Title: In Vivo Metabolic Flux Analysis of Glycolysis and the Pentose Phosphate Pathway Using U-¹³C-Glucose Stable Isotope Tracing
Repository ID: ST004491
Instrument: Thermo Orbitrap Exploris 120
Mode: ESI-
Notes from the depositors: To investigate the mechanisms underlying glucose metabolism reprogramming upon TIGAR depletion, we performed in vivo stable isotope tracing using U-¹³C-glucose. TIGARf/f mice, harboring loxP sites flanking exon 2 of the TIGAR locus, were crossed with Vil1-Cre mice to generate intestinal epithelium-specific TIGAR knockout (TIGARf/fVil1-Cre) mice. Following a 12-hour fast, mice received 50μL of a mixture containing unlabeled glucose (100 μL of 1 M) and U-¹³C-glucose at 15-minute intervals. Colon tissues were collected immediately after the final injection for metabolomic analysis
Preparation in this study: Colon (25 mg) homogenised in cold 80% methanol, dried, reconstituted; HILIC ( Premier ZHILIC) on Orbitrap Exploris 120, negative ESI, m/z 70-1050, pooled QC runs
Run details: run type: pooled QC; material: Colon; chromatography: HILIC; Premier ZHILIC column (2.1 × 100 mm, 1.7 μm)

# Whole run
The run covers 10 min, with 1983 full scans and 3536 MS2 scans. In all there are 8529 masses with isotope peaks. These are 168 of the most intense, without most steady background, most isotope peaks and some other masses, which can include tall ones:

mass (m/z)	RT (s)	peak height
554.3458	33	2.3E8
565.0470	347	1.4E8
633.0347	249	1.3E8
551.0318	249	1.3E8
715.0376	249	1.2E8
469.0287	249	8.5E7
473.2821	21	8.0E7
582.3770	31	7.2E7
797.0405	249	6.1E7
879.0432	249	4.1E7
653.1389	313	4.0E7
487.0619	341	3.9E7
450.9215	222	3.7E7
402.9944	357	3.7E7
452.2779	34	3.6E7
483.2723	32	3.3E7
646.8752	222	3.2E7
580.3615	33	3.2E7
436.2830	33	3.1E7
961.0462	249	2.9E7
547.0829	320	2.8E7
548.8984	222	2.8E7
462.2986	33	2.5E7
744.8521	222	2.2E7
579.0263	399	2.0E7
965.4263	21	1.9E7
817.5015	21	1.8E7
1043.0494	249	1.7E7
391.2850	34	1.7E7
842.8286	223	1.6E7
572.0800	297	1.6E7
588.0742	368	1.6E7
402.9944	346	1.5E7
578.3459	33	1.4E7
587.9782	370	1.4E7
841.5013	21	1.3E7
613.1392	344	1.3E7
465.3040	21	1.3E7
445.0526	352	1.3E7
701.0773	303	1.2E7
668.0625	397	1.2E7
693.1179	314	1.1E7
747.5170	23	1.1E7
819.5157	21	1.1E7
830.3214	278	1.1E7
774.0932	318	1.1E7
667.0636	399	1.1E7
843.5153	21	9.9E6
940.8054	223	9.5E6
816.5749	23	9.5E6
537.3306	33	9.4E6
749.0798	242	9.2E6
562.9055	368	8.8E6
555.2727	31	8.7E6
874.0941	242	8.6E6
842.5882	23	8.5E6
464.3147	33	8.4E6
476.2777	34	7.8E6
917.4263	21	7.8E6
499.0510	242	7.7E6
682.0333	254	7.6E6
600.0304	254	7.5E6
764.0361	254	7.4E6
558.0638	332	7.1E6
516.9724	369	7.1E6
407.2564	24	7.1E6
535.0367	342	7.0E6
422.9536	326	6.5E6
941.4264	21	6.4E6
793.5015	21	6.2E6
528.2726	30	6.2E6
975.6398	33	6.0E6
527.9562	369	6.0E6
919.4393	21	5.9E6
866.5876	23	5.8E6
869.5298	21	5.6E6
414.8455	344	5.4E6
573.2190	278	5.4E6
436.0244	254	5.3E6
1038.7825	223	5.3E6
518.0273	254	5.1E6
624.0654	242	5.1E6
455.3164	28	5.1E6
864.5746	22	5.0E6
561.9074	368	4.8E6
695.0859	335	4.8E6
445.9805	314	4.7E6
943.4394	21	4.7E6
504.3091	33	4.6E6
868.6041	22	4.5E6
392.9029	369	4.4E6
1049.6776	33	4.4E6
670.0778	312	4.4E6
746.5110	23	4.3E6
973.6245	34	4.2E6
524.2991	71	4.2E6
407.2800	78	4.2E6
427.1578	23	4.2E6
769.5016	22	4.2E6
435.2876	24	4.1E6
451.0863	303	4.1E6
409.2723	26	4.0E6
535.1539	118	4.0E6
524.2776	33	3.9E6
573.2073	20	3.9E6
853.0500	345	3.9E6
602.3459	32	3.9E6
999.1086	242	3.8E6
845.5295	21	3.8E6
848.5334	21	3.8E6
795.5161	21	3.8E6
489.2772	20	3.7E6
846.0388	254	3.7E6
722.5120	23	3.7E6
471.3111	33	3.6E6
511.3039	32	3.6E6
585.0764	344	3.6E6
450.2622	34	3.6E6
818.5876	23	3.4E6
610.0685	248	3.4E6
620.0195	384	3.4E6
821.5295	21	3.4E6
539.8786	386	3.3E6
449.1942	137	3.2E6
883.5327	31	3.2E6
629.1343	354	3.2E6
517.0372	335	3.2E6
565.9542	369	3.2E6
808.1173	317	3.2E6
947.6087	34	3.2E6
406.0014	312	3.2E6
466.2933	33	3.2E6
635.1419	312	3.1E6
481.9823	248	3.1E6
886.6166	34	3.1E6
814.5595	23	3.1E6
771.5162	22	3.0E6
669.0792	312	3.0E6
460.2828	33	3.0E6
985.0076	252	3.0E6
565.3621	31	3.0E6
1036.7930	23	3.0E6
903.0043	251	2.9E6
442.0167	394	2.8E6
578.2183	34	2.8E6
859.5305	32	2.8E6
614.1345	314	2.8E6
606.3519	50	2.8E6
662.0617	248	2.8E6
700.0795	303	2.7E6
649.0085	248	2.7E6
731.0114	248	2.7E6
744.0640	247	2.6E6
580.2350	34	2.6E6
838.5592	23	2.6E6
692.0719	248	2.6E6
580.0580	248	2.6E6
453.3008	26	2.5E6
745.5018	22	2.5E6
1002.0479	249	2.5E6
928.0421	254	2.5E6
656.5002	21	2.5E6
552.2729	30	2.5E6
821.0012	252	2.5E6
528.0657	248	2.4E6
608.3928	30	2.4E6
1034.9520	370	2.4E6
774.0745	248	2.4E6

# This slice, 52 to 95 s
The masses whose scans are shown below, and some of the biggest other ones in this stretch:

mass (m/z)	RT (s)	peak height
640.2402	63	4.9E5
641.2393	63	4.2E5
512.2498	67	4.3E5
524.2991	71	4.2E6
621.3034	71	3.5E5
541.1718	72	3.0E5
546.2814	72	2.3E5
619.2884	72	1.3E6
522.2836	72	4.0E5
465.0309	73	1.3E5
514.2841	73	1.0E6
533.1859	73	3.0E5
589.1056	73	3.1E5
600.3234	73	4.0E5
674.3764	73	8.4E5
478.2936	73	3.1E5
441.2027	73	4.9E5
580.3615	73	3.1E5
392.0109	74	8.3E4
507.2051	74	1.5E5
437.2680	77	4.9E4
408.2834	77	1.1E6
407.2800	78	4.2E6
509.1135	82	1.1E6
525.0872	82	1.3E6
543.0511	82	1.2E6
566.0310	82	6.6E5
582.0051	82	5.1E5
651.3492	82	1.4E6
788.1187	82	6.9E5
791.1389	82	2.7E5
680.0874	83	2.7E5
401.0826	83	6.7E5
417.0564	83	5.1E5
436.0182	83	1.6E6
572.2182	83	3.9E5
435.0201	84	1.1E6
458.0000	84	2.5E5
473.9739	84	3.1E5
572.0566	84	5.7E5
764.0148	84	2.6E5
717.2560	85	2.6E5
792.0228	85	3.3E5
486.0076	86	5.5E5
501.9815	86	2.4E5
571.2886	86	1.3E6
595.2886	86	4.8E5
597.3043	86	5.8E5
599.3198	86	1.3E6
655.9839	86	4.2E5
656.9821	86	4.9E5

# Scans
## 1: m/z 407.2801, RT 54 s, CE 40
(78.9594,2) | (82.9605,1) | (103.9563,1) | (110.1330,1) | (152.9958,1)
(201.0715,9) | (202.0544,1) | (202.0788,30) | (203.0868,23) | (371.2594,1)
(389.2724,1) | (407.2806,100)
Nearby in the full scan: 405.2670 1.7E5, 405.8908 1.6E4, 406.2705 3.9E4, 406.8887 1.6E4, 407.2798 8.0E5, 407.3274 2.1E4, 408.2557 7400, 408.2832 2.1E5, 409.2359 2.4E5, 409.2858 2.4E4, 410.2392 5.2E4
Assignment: Ion formula C24H39O5-; adduct and structure open.

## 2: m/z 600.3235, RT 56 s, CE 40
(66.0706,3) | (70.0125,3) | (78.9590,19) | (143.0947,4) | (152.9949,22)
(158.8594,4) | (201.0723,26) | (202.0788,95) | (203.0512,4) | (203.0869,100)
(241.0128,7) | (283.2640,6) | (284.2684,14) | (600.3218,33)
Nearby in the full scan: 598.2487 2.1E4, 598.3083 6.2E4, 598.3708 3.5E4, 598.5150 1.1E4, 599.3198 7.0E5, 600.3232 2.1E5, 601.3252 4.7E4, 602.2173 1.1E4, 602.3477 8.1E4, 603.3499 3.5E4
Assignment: Likely the lipid LPI 18:0 (C27H53O12P, [M-H]-). The selected precursor is its M+1 isotope peak.

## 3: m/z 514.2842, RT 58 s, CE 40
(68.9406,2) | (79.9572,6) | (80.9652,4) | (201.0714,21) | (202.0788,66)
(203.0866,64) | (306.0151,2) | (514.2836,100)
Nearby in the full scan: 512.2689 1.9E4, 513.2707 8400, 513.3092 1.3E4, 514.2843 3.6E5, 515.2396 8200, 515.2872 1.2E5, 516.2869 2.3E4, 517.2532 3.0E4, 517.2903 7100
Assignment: Likely formula C26H45NO7S ([M-H]-, ion C26H44NO7S-).
Peak formulas, by exact mass:
- 514.2836: precursor
- 80.9652: HO3S-
Structure candidates for C26H45NO7S [M-H]-, most likely first:
- CC(CCC(=O)NCCS(=O)(=O)O)C1CCC2C3(O)CCC4CC(O)CCC4(C)C3CC(O)C12C (0.06)
- Taurocholic acid, CC(CCC(=O)NCCS(=O)(=O)O)C1CCC2C3C(O)CC4CC(O)CCC4(C)C3CC(O)C12C (0.05)
- CC(CCC(=O)NCCS(=O)(=O)O)C1CCC2C3CC(O)C4CC(O)CCC4(C)C3CC(O)C12C (0.05)
- CC(CCC(=O)NCCS(=O)(=O)O)C1C(O)CC2C3C(O)CC4CC(O)CCC4(C)C3CCC21C (0.03)
- taurohyocholic acid, CC(CCC(=O)NCCS(=O)(=O)O)C1CCC2C3C(O)C(O)C4CC(O)CCC4(C)C3CCC12C (0.03)
- other (0.78)

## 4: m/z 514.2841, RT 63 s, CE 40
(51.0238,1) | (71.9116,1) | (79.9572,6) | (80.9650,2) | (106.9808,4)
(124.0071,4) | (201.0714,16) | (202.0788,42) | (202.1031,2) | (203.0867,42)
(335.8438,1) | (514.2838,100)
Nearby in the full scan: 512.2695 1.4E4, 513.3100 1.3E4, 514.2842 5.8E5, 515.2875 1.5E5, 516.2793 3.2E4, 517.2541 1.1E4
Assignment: Likely formula C26H45NO7S ([M-H]-, ion C26H44NO7S-). Likely class: Steroids and steroid derivatives.
Peak formulas, by exact mass:
- 514.2838: precursor
- 124.0071: C2H6NO3S-
- 106.9808: C2H3O3S-
- 80.9650: HO3S-
Structure candidates for C26H45NO7S [M-H]-, most likely first:
- CC(CCC(=O)NCCS(=O)(=O)O)C1CCC2C3(O)CCC4CC(O)CCC4(C)C3CC(O)C12C (0.06)
- Taurocholic acid, CC(CCC(=O)NCCS(=O)(=O)O)C1CCC2C3C(O)CC4CC(O)CCC4(C)C3CC(O)C12C (0.05)
- CC(CCC(=O)NCCS(=O)(=O)O)C1CCC2C3CC(O)C4CC(O)CCC4(C)C3CC(O)C12C (0.05)
- CC(CCC(=O)NCCS(=O)(=O)O)C1C(O)CC2C3C(O)CC4CC(O)CCC4(C)C3CCC21C (0.03)
- taurohyocholic acid, CC(CCC(=O)NCCS(=O)(=O)O)C1CCC2C3C(O)C(O)C4CC(O)CCC4(C)C3CCC12C (0.03)
- other (0.78)

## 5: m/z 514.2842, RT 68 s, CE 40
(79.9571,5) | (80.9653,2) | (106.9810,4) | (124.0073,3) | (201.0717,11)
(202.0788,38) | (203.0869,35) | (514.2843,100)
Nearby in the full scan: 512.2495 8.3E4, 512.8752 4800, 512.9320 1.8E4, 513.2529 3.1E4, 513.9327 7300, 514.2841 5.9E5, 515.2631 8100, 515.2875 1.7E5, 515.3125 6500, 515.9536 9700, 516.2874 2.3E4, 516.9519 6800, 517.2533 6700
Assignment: Likely formula C26H45NO7S ([M-H]-, ion C26H44NO7S-).
Peak formulas, by exact mass:
- 514.2843: precursor
- 124.0073: C2H6NO3S-
- 106.9810: C2H3O3S-
- 80.9653: HO3S-
Structure candidates for C26H45NO7S [M-H]-, most likely first:
- CC(CCC(=O)NCCS(=O)(=O)O)C1CCC2C3(O)CCC4CC(O)CCC4(C)C3CC(O)C12C (0.06)
- Taurocholic acid, CC(CCC(=O)NCCS(=O)(=O)O)C1CCC2C3C(O)CC4CC(O)CCC4(C)C3CC(O)C12C (0.05)
- CC(CCC(=O)NCCS(=O)(=O)O)C1CCC2C3CC(O)C4CC(O)CCC4(C)C3CC(O)C12C (0.05)
- CC(CCC(=O)NCCS(=O)(=O)O)C1C(O)CC2C3C(O)CC4CC(O)CCC4(C)C3CCC21C (0.03)
- taurohyocholic acid, CC(CCC(=O)NCCS(=O)(=O)O)C1CCC2C3C(O)C(O)C4CC(O)CCC4(C)C3CCC12C (0.03)
- other (0.78)

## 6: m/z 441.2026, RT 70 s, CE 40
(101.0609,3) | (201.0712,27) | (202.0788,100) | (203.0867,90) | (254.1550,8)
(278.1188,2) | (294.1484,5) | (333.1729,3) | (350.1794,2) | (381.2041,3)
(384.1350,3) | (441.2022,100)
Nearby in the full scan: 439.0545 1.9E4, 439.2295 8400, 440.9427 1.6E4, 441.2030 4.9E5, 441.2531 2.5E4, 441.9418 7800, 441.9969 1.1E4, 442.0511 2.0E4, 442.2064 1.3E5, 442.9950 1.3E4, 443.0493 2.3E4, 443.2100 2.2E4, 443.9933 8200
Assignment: Formula only (level 4): C24H30N2O6, [M-H]-.
Peak formulas, by exact mass:
- 441.2022: precursor
- 254.1550: C17H20NO-

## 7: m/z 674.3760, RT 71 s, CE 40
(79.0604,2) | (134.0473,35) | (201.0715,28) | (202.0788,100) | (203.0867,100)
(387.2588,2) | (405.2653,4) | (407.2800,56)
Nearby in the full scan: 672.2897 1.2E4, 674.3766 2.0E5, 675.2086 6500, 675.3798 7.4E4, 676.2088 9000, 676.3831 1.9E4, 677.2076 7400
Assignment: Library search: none. Candidate ion formulas, none certain: C34H52N5O9-, score 0.19. Fragments with one fitting formula: 134.0473 C5H4N5-.

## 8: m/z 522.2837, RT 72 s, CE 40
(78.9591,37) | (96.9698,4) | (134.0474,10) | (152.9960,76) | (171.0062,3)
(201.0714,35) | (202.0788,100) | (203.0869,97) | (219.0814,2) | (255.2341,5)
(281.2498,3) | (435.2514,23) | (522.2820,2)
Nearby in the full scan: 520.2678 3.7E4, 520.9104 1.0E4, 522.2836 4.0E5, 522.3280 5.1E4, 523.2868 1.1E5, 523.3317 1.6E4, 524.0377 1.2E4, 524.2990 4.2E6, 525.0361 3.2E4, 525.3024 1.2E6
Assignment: Lipid LPS 18:1 (C24H46NO9P, [M-H]-); chains and positions are not fixed.
Peak formulas, by exact mass:
- 522.2820: precursor
- 435.2514: C21H40O7P- loss of C3H5NO2
- 152.9960: C3H6O5P-
- 78.9591: O3P-

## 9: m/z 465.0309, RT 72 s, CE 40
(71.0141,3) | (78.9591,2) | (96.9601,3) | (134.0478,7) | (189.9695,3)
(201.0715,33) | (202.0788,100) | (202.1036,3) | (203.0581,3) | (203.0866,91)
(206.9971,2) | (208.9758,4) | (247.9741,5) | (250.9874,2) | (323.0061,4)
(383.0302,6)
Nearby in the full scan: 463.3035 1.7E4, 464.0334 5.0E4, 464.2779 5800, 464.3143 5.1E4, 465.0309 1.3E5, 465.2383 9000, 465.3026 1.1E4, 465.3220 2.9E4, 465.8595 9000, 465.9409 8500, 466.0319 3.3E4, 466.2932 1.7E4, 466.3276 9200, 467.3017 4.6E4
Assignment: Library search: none. Candidate ion formulas, none certain: C14H18N4O8PS2-, score 0.15.

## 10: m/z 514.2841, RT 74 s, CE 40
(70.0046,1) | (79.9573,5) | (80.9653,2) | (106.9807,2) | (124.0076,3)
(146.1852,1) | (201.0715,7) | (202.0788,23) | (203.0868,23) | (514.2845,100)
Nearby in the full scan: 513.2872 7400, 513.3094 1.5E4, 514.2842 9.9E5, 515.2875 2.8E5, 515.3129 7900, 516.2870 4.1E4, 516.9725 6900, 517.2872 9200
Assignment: Likely formula C26H45NO7S ([M-H]-, ion C26H44NO7S-).
Peak formulas, by exact mass:
- 514.2845: precursor
- 124.0076: C2H6NO3S-
- 106.9807: C2H3O3S-
- 80.9653: HO3S-
Structure candidates for C26H45NO7S [M-H]-, most likely first:
- CC(CCC(=O)NCCS(=O)(=O)O)C1CCC2C3(O)CCC4CC(O)CCC4(C)C3CC(O)C12C (0.06)
- Taurocholic acid, CC(CCC(=O)NCCS(=O)(=O)O)C1CCC2C3C(O)CC4CC(O)CCC4(C)C3CC(O)C12C (0.05)
- CC(CCC(=O)NCCS(=O)(=O)O)C1CCC2C3CC(O)C4CC(O)CCC4(C)C3CC(O)C12C (0.05)
- CC(CCC(=O)NCCS(=O)(=O)O)C1C(O)CC2C3C(O)CC4CC(O)CCC4(C)C3CCC21C (0.03)
- taurohyocholic acid, CC(CCC(=O)NCCS(=O)(=O)O)C1CCC2C3C(O)C(O)C4CC(O)CCC4(C)C3CCC12C (0.03)
- other (0.78)

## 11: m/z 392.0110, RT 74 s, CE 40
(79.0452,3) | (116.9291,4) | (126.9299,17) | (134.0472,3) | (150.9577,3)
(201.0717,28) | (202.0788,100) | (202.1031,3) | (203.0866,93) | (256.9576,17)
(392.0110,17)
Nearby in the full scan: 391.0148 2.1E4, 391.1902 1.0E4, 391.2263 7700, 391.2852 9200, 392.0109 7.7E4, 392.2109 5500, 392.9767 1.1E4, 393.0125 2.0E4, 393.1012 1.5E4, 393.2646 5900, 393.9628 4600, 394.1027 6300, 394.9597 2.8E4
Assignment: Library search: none. Candidate ion formulas, none certain: C16H11ClN3O5S-, score 0.09.

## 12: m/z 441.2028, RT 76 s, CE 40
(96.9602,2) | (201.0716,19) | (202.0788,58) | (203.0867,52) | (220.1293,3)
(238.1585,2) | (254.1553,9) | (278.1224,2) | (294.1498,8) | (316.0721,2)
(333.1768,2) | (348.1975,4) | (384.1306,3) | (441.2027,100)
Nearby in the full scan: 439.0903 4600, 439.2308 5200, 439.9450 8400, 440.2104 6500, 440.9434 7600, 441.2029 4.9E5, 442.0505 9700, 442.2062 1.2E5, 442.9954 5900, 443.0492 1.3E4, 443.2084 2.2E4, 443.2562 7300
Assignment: Level 4: C24H30N2O6 | [M-H]-.
Peak formulas, by exact mass:
- 441.2027: precursor
- 348.1975: C23H26NO2- loss of CH3NO4
- 294.1498: C19H20NO2-
- 254.1553: C17H20NO-

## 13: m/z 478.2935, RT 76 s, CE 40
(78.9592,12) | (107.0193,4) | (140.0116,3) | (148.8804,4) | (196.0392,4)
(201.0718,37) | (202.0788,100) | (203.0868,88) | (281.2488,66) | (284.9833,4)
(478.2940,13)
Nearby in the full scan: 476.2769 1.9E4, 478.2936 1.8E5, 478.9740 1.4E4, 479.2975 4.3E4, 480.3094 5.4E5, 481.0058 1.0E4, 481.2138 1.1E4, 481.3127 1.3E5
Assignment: Lipid: LPE 18:1 (C23H46NO7P, [M-H]-).
Peak formulas, by exact mass:
- 478.2940: precursor
- 281.2488: C18H33O2-
- 78.9592: O3P-

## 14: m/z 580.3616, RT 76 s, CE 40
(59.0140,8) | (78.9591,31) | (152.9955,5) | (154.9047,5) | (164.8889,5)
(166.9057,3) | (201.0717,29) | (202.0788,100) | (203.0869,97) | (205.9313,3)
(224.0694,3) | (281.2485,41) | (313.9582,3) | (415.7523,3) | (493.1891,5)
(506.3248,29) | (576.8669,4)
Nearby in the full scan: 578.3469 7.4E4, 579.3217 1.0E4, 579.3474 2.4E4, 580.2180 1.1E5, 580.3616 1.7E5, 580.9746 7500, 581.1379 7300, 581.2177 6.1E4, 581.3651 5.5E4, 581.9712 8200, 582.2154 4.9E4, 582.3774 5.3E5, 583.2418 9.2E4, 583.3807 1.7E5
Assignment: Ion formula C28H55NO9P-; adduct and structure open.
Peak formulas, by exact mass:
- 506.3248: C25H49NO7P- loss of C3H6O2
- 281.2485: C18H33O2-
- 152.9955: C3H6O5P-
- 78.9591: O3P-
- 59.0140: C2H3O2-

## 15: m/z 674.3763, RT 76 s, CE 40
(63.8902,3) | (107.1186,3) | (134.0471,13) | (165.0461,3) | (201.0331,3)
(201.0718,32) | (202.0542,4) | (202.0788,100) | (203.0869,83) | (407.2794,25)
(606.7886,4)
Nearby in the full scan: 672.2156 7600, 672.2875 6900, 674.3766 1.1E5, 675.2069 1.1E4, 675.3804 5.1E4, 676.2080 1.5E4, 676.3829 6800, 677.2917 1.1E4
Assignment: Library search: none. Candidate ion formulas, none certain: C34H52N5O9-, score 0.16. Fragments with one fitting formula: 134.0471 C5H4N5-.

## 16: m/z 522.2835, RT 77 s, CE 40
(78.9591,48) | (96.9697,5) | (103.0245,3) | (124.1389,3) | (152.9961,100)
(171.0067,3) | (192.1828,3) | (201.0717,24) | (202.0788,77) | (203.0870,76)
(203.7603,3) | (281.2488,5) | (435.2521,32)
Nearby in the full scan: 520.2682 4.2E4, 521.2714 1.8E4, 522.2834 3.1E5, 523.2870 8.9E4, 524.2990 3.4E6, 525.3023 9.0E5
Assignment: Lipid LPS 18:1 (C24H46NO9P, [M-H]-); chains and positions are not fixed.
Peak formulas, by exact mass:
- 435.2521: C21H40O7P- loss of C3H5NO2
- 281.2488: C18H33O2-
- 152.9961: C3H6O5P-
- 96.9697: H2O4P-
- 78.9591: O3P-

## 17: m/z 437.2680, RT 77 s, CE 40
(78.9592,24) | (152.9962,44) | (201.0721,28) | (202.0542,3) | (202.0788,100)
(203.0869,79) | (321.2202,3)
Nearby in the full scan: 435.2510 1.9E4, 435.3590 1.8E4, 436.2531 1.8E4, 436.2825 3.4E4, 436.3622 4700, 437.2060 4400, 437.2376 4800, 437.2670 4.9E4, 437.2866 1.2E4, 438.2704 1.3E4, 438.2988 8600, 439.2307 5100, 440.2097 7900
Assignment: Ion formula probably C21H42O7P-. Possibly formed in the source.

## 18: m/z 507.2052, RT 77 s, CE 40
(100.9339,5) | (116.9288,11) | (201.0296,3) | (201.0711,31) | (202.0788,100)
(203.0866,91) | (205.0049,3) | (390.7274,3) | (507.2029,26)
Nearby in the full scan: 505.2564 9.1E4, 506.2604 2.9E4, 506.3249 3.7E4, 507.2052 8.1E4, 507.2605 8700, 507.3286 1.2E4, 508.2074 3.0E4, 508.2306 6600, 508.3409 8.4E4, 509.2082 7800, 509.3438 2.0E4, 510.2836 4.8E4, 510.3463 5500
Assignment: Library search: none. Candidate ion formulas, none certain: C26H35O8S-, score 0.43.

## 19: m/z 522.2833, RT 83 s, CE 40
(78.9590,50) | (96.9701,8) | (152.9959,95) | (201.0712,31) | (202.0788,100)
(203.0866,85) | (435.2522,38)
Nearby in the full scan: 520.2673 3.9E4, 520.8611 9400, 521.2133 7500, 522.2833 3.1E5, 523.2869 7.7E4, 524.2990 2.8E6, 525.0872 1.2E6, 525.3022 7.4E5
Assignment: Lipid LPS 18:1 (C24H46NO9P, [M-H]-); chains and positions are not fixed.
Peak formulas, by exact mass:
- 435.2522: C21H40O7P- loss of C3H5NO2
- 152.9959: C3H6O5P-
- 96.9701: H2O4P-
- 78.9590: O3P-

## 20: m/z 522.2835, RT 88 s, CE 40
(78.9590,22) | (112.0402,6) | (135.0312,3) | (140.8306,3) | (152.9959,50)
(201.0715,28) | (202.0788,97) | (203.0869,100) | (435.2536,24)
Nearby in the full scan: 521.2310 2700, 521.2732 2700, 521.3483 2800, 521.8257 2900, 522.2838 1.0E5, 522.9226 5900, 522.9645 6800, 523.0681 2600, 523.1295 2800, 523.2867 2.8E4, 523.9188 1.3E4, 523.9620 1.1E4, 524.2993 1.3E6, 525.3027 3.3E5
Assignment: Lipid LPS 18:1 (C24H46NO9P, [M-H]-); chains and positions are not fixed.
Peak formulas, by exact mass:
- 152.9959: C3H6O5P-
- 112.0402: C5H6NO2-
- 78.9590: O3P-

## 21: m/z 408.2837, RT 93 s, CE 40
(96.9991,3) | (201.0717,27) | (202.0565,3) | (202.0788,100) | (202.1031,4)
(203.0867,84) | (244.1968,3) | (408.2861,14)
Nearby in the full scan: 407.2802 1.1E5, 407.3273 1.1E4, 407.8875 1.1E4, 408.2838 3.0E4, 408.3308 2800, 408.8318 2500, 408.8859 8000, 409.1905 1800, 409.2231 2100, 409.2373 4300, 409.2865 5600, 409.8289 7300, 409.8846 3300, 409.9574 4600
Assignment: Ion formula C24H39O5-; adduct and structure open. The selected precursor is its M+1 isotope peak.

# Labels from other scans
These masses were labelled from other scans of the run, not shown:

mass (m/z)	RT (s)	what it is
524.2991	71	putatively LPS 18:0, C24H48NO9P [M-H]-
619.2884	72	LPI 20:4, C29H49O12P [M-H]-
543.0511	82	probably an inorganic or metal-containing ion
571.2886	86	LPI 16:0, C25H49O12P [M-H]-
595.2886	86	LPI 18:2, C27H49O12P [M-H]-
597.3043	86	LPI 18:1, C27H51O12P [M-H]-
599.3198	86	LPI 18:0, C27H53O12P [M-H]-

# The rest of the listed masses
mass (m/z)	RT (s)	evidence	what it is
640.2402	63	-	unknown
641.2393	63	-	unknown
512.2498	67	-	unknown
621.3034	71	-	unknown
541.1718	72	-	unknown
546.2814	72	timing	probably [M+Na-2H]- of the molecule that gives 524.2991 (putatively LPS 18:0)
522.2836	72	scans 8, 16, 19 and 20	LPS 18:1, C24H46NO9P [M-H]-
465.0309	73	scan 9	unknown
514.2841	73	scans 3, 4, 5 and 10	probably C26H45NO7S [M-H]-
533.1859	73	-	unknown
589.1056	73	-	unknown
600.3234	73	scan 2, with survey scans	probably an isotope peak of 599.3198
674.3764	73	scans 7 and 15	unknown
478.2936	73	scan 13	LPE 18:1, C23H46NO7P [M-H]-
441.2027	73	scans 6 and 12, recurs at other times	probably C24H30N2O6 [M-H]- (perhaps background, or a peak's tail)
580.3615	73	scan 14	C28H55NO9P-
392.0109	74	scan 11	unknown
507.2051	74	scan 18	unknown
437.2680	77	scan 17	tentatively C21H42O7P-
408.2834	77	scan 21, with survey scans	probably an isotope peak of 407.2800
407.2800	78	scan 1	probably C24H39O5-
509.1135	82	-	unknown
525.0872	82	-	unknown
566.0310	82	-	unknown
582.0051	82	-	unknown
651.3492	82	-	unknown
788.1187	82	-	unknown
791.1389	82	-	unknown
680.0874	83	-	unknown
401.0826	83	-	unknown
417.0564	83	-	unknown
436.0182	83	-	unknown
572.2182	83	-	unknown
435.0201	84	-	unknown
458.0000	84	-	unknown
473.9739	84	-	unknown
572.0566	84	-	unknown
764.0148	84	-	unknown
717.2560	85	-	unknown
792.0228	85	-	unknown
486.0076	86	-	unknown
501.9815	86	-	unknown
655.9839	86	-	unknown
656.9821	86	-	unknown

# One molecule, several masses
- At 71 s, 2 masses probably come from one molecule, putatively LPS 18:0 (C24H48NO9P): 524.2991 [M-H]- and 546.2814 [M+Na-2H]-.